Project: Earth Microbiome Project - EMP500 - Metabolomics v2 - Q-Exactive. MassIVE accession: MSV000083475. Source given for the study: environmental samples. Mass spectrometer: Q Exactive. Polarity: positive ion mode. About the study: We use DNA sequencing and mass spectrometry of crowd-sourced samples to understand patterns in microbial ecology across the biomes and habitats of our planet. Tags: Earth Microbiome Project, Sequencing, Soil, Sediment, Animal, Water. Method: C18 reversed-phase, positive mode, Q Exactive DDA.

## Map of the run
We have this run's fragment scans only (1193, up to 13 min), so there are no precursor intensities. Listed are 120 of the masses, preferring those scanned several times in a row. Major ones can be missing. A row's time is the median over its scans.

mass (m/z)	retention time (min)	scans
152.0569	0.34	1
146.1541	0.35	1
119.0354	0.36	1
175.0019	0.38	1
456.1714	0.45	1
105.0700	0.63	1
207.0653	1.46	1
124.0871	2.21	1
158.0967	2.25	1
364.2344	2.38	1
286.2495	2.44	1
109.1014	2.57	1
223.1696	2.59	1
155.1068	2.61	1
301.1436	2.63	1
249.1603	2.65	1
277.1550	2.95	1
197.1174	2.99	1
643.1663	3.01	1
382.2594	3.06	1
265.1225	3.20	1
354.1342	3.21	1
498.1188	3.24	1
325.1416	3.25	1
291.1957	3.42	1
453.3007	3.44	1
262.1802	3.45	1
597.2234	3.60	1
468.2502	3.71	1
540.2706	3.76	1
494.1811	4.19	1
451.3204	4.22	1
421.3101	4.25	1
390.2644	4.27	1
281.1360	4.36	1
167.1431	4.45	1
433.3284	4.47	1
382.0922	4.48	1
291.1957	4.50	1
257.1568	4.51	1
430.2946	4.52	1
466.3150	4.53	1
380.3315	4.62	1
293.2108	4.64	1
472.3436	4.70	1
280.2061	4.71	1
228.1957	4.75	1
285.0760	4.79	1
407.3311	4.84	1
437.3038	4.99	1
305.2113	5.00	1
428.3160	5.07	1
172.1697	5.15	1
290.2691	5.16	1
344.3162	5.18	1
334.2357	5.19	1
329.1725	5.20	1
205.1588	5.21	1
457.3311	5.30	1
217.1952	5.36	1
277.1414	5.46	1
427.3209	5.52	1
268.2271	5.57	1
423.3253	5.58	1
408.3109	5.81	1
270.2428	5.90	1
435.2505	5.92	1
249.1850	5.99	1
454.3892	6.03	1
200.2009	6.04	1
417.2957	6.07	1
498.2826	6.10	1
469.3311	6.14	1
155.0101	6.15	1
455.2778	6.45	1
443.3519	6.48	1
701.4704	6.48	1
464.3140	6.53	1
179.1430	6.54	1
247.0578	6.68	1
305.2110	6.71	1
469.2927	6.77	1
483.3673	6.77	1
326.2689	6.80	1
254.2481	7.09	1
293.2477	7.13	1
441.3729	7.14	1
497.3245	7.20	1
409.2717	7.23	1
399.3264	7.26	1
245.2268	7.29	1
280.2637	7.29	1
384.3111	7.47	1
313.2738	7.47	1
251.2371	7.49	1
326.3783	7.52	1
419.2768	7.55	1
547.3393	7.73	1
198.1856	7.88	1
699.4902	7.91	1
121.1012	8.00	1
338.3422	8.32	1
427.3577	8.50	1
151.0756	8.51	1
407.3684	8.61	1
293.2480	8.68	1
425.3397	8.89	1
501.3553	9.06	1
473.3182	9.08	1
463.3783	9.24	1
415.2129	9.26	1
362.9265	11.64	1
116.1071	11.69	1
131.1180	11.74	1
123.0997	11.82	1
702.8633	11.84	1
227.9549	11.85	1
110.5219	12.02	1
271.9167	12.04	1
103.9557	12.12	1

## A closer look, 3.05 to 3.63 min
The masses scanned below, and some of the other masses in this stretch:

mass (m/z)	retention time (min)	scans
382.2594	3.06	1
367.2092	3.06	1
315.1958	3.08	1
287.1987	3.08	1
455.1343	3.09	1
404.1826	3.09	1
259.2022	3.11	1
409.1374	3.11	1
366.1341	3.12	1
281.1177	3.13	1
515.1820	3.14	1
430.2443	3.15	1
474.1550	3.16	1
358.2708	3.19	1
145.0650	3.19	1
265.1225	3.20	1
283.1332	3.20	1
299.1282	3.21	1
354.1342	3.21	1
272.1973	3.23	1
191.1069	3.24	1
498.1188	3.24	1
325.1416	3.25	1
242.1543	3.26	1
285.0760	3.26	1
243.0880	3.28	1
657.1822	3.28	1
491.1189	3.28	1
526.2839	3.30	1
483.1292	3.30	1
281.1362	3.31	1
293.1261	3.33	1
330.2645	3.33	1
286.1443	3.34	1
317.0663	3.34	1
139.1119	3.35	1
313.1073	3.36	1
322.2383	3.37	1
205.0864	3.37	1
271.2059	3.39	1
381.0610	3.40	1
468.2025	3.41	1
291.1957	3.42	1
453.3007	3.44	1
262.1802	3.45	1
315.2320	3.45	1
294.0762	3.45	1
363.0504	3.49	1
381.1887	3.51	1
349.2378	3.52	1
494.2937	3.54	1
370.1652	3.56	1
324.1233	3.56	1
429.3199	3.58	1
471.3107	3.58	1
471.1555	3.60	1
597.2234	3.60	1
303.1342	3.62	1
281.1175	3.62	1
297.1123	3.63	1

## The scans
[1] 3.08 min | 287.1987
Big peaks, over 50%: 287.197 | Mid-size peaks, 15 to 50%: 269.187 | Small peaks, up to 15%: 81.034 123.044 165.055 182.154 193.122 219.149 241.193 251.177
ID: Losses from the precursor: H2O to 269.187, 2 H2O to 251.177, CH2O2 to 241.193. Fragments with one fitting formula: 123.044 C7H7O2+, 81.034 C5H5O+.

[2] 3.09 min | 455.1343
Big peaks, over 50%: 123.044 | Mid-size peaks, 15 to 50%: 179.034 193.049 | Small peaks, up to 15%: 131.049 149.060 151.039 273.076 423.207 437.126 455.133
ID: Likely formula C24H22O9 ([M+H]+, ion C24H23O9+). (p = 0.71)

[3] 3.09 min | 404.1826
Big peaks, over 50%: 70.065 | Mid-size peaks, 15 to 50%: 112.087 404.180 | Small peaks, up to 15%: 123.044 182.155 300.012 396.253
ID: Fragments with one fitting formula: 123.044 C7H7O2+, 112.087 C5H10N3+, 70.065 C4H8N+. Often a marker: 70.065 (proline immonium); isomers are possible.

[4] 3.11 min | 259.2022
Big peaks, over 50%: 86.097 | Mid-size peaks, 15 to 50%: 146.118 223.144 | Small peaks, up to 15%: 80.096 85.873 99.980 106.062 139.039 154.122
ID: Tentatively Leu-leu-ome, COC(=O)C(CC(C)C)NC(=O)C(N)CC(C)C or a related isomer (C13H26N2O3, [M+H]+). (p = 0.50) Likely class: Carboxylic acids and derivatives.

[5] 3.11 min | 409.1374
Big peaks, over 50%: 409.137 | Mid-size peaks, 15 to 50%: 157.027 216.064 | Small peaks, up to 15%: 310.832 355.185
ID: Ion formula C20H22N2NaO6+; adduct and structure open. (p = 0.92) Likely class: Benzodioxanes. Another ion of the same compound would help confirm this.

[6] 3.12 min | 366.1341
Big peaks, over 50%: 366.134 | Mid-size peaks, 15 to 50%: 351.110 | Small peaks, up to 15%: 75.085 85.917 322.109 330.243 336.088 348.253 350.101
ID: Ion formula C21H20NO5+; adduct and structure open.

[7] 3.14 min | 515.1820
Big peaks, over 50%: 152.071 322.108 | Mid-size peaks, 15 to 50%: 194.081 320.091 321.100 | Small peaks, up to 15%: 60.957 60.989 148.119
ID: Likely formula C29H27N2O7 ([M]+, ion C29H27N2O7+). (p = 0.71) Likely class: Protoberberine alkaloids and derivatives.

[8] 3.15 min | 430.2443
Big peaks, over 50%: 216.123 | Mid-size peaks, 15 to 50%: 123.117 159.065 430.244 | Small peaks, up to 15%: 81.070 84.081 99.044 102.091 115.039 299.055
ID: Likely COC(=O)CCC(=O)OCCN1C(C)(C)CC(OC(=O)CCC(=O)OC)CC1(C)C (C21H35NO8, [M+H]+). (p = 0.77). Likely class: Carboxylic acids and derivatives.
Candidates for C21H35NO8 [M+H]+, with the chance of each:
COC(=O)CCC(=O)OCCN1C(C)(C)CC(OC(=O)CCC(=O)OC)CC1(C)C, p=0.77
not listed, p=0.23

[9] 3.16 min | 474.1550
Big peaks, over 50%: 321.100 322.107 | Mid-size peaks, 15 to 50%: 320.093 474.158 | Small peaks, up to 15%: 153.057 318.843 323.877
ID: Formula candidates: C27H24NO7+ 0.78. Top candidate: [M+H]+ of C27H23NO7.

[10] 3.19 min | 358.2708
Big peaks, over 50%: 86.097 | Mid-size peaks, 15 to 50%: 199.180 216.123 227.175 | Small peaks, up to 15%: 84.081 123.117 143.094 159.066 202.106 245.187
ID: Tentatively Leu-Leu-Ile, CCC(C)C(NC(=O)C(CC(C)C)NC(=O)C(N)CC(C)C)C(=O)O or a related isomer (C18H35N3O4, [M+H]+). (p = 0.51)

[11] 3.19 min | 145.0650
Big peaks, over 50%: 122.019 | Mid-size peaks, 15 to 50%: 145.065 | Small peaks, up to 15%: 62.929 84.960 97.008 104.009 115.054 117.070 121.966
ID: Tentative composition C10H9O+. A better scan would help confirm this. Much of the strong signal is not assigned to this ion.

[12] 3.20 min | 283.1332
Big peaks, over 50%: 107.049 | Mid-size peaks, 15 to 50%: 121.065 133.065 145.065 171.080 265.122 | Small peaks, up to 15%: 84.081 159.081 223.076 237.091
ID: Losses from the precursor: H2O to 265.122. Fragments with one fitting formula: 121.065 C8H9O+, 107.049 C7H7O+, 84.081 C5H10N+.

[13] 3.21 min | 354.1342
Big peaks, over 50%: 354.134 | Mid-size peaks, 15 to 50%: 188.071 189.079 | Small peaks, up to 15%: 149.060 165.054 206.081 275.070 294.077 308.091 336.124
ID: Tentative: Protopine (C20H19NO5, [M+H]+), c12ccc3c(c1CN(C)CCc1cc4c(cc1C(=O)C2)OCO4)OCO3, or a close isomer.

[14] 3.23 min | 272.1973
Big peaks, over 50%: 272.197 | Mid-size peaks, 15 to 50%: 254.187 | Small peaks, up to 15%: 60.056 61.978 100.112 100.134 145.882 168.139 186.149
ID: Likely formula C13H25N3O3 ([M+H]+, ion C13H26N3O3+). A better scan would help confirm this. (p = 0.70)

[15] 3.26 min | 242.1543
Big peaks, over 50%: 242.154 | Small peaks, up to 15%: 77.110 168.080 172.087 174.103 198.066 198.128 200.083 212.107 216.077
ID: Tentative composition C16H20NO+. Another ion of the same compound would help confirm this.

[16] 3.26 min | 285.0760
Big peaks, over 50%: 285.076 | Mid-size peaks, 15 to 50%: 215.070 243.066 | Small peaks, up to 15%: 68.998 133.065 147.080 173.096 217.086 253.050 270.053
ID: Likely formula C16H12O5 ([M+H]+, ion C16H13O5+). (p = 0.84)

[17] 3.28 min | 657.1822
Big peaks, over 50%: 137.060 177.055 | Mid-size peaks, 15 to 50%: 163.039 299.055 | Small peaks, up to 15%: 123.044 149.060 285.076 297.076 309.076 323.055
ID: Ion formula C32H33O15+; adduct and structure open. (p = 0.96)

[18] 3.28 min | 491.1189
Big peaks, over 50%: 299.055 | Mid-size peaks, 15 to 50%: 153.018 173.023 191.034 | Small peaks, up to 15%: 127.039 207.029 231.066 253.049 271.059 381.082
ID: Ion formula C23H23O12+; adduct and structure open. (p = 0.97)

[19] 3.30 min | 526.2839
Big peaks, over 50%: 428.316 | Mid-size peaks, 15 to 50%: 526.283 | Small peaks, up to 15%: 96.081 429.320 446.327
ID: Tentative composition C27H44NO7S+. (p = 0.69)

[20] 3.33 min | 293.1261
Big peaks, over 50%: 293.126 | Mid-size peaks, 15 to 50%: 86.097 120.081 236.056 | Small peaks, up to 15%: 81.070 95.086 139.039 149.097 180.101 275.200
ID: Likely formula C16H18N2O2 ([M+Na]+, ion C16H18N2NaO2+). (p = 0.74).
Candidates for C16H18N2O2 [M+Na]+, with the chance of each:
Quinolactacin A, CCC(C)C1N=C(O)c2c1n(C)c1ccccc1c2=O, p=0.29
not listed, p=0.71

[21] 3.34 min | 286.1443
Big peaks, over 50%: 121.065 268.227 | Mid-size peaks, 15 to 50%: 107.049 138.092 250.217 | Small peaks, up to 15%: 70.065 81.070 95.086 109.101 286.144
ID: Ion formula C17H20NO3+; adduct and structure open. A better scan would help confirm this.

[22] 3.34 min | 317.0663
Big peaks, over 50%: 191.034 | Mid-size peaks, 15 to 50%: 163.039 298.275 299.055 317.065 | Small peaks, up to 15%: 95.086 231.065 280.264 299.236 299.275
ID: Tentative composition C16H13O7+. Another ion of the same compound would help confirm this. (p = 0.75)

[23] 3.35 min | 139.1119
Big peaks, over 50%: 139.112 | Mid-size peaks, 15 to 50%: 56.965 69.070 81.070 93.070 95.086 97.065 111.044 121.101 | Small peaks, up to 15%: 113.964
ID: Ion formula C9H15O+; adduct and structure open. (p = 1.00).
Candidates, with the chance of each:
Trans,cis-2,6-Nonadienal, CCC=CCCC=CC=O as [M+H]+, p=0.10
4-Hydroxynonenal, CCCCCC(O)C=CC=O as [M+H-H2O]+, p=0.05
2-prop-2-enylcyclohexan-1-one, C=CCC1CCCCC1=O as [M+H]+, p=0.03
not listed, p=0.82

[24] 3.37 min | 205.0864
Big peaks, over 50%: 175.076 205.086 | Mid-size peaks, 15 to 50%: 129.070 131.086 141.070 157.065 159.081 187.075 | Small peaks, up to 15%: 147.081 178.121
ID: Level 3: related to the [M+H-H2O]+ ion of 1-[3-hydroxy-2-(2-hydroxypropan-2-yl)-2,3-dihydro-1-benzofuran-5-yl]ethanone, CC(=O)c1ccc2c(c1)C(O)C(C(C)(C)O)O2, with -CH2 (-14.0157 Da). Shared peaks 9, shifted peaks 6. Ion formula C12H13O3+. The scaffold is a hypothesis.

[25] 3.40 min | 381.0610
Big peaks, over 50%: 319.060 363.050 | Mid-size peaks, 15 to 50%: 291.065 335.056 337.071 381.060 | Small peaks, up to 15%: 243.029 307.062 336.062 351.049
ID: Ion formula C20H13O8+; adduct and structure open. (p = 0.99)

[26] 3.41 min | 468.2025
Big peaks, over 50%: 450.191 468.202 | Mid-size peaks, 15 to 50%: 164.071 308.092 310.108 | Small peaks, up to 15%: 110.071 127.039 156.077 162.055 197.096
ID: Tentative composition C26H30NO7+. (p = 0.80)

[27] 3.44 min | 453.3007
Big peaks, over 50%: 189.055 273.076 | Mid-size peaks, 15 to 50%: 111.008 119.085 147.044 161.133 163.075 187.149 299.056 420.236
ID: Tentative composition C29H41O4+. A better scan would help confirm this. (p = 0.88).
Candidates, with the chance of each:
CC(C)(O)C=CC(=O)C(O)C1CCC2(C)C3CC=C4C(CC(O)C(O)C4(C)C)C3(C)C(=O)CC12C as [M+H-2H2O]+, p=0.05
CC1=CCC2CC(CC(C)(C)O2)OC(=O)C2C=C(C)C(C)C3OCC(=CC=CC(C)C1C)C23O as [M+H-H2O]+, p=0.04
Shimalactone A, CC=C(C)C(O)C1(C)C2C(C)=CC(C)=CC2(C)C1C(C)=CC1(C)C2OC(=O)C1(C)C(=O)C2C as [M+H]+, p=0.03
not listed, p=0.88

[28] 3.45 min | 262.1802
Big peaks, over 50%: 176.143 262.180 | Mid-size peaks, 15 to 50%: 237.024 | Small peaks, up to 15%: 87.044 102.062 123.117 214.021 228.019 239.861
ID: Likely formula C16H23NO2 ([M+H]+, ion C16H24NO2+). (p = 0.76)

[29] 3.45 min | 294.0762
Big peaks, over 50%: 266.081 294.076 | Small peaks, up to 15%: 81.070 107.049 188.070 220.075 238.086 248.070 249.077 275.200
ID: Ion formula C17H12NO4+; adduct and structure open. (p = 0.99)

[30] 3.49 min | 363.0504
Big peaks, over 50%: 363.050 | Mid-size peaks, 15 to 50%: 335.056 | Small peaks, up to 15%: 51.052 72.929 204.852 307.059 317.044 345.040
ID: Ion formula C20H11O7+; adduct and structure open. (p = 0.91)

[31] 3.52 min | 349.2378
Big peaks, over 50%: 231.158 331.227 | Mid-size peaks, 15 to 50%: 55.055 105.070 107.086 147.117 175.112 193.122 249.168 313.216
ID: Tentatively Alfadolone, CC12CC(=O)C3C(CCC4CC(O)CCC43C)C1CCC2C(=O)CO or a related isomer (C21H32O4, [M+H]+). (p = 0.53).
Candidates for C21H32O4 [M+H]+, with the chance of each:
Alfadolone, CC12CC(=O)C3C(CCC4CC(O)CCC43C)C1CCC2C(=O)CO, p=0.13
CC(=O)C1(O)CCC2C3CCC4CC(O)CCC4(C)C3C(=O)CC21C, p=0.13
CC(=O)C1CCC2C3CCC4CC(O)C(O)CC4(C)C3C(=O)CC12C, p=0.10
not listed, p=0.64

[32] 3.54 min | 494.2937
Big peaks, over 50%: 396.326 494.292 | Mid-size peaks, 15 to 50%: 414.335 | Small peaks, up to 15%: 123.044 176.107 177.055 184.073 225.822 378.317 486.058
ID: Likely formula C27H43NO5S ([M+H]+, ion C27H44NO5S+). (p = 0.83).
Candidates for C27H43NO5S [M+H]+, with the chance of each:
CC1CCC2(NC1)OC1CC3C4CC=C5CC(OS(=O)(=O)O)CCC5(C)C4CCC3(C)C1C2C (in silico), p=0.14
not listed, p=0.86

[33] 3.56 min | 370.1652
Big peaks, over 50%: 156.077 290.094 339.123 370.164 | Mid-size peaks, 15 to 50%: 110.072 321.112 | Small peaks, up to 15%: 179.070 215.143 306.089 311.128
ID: Ion formula C21H24NO5+; adduct and structure open. (p = 0.97)

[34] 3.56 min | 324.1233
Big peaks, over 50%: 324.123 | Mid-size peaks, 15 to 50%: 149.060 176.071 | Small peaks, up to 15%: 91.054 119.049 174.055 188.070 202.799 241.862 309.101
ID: Neutral formula C19H17NO4 ([M+H]+); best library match Stylopine, SMILES c1cc2c(c3c1CC1c4cc5c(cc4CCN1C3)OCO5)OCO2.

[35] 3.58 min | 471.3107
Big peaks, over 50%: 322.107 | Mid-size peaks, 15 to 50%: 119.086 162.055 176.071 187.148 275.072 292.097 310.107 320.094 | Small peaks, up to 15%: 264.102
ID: Fragments with one fitting formula: 119.086 C9H11+.

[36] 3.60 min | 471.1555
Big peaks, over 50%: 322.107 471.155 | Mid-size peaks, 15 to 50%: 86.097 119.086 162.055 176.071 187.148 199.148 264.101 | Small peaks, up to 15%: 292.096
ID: Formula candidates: C27H23N2O6+ 0.68. Top candidate: [M+H]+ of C27H22N2O6. Fragments with one fitting formula: 119.086 C9H11+, 86.097 C5H12N+. Often a marker: 86.097 (leucine or isoleucine immonium); isomers are possible.

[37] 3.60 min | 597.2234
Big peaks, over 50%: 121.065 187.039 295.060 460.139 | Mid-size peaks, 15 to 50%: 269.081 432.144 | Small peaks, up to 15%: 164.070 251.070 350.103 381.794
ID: Tentatively Cannabisin B, O=C(NCCc1ccc(O)cc1)C1=Cc2cc(O)c(O)cc2C(c2ccc(O)c(O)c2)C1C(=O)NCCc1ccc(O)cc1 (C34H32N2O8, [M+H]+). (p = 0.53).
Candidates for C34H32N2O8 [M+H]+, with the chance of each:
Cannabisin B, O=C(NCCc1ccc(O)cc1)C1=Cc2cc(O)c(O)cc2C(c2ccc(O)c(O)c2)C1C(=O)NCCc1ccc(O)cc1, p=0.53
O=C(C=C1c2ccc(O)c(O)c2C(c2ccc(O)c(O)c2)C1C(=O)NCCc1ccc(O)cc1)NCCc1ccc(O)cc1, p=0.05
O=C(C=C1c2cc(O)c(O)cc2C(c2ccc(O)c(O)c2)C1C(=O)NCCc1ccc(O)cc1)NCCc1ccc(O)cc1, p=0.04
O=C(NCCc1ccc(O)cc1)C1C(=Cc2ccc(O)c(O)c2)C(=O)N(CCc2ccc(O)cc2)C1c1ccc(O)c(O)c1, p=0.03
not listed, p=0.35

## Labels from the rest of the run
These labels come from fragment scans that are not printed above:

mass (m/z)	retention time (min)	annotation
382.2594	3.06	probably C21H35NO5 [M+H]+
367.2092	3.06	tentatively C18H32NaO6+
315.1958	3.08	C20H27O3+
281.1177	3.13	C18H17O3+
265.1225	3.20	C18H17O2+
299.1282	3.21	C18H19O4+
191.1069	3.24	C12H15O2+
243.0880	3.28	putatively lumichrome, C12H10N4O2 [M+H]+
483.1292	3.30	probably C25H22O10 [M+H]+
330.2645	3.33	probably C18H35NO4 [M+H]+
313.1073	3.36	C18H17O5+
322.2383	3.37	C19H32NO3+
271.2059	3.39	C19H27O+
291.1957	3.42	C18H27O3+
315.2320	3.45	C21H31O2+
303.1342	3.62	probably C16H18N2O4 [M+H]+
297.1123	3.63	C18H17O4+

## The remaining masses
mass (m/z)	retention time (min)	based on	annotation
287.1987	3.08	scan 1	no label
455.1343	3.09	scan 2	probably C24H22O9 [M+H]+
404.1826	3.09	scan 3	no label
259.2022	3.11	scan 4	tentatively Leu-leu-ome or an isomer, C13H26N2O3 [M+H]+
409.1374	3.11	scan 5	probably C20H22N2NaO6+
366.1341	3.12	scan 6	probably C21H20NO5+
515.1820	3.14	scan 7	probably C29H27N2O7 [M]+
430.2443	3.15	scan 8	likely COC(=O)CCC(=O)OCCN1C(C)(C)CC(OC(=O)CCC(=O)OC)CC1(C)C, C21H35NO8 [M+H]+, usually a lab contaminant
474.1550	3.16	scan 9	no label
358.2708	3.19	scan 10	tentatively Leu-Leu-Ile or an isomer, C18H35N3O4 [M+H]+
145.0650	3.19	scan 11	tentatively C10H9O+ (the spectrum may be mixed)
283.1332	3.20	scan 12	no label
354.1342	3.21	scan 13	tentatively Protopine or an isomer, C20H19NO5 [M+H]+
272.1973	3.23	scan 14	probably C13H25N3O3 [M+H]+
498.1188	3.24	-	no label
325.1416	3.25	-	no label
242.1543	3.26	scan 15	tentatively C16H20NO+
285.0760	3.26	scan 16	probably C16H12O5 [M+H]+
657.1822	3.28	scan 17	C32H33O15+
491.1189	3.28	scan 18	C23H23O12+
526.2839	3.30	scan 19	tentatively C27H44NO7S+
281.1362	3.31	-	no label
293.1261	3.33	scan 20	probably C16H18N2O2 [M+Na]+
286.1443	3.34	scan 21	probably C17H20NO3+
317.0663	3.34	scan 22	tentatively C16H13O7+
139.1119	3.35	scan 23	C9H15O+
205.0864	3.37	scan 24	C12H13O3+
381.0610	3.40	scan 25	C20H13O8+
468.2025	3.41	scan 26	tentatively C26H30NO7+
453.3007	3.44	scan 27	tentatively C29H41O4+
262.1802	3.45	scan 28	probably C16H23NO2 [M+H]+
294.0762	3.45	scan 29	C17H12NO4+
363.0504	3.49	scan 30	C20H11O7+
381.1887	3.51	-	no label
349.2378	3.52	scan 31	tentatively Alfadolone or an isomer, C21H32O4 [M+H]+
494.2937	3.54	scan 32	probably C27H43NO5S [M+H]+
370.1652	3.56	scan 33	C21H24NO5+
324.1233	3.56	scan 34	putatively Stylopine, C19H17NO4 [M+H]+
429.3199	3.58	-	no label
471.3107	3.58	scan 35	no label
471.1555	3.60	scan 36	no label
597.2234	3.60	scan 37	tentatively Cannabisin B, C34H32N2O8 [M+H]+
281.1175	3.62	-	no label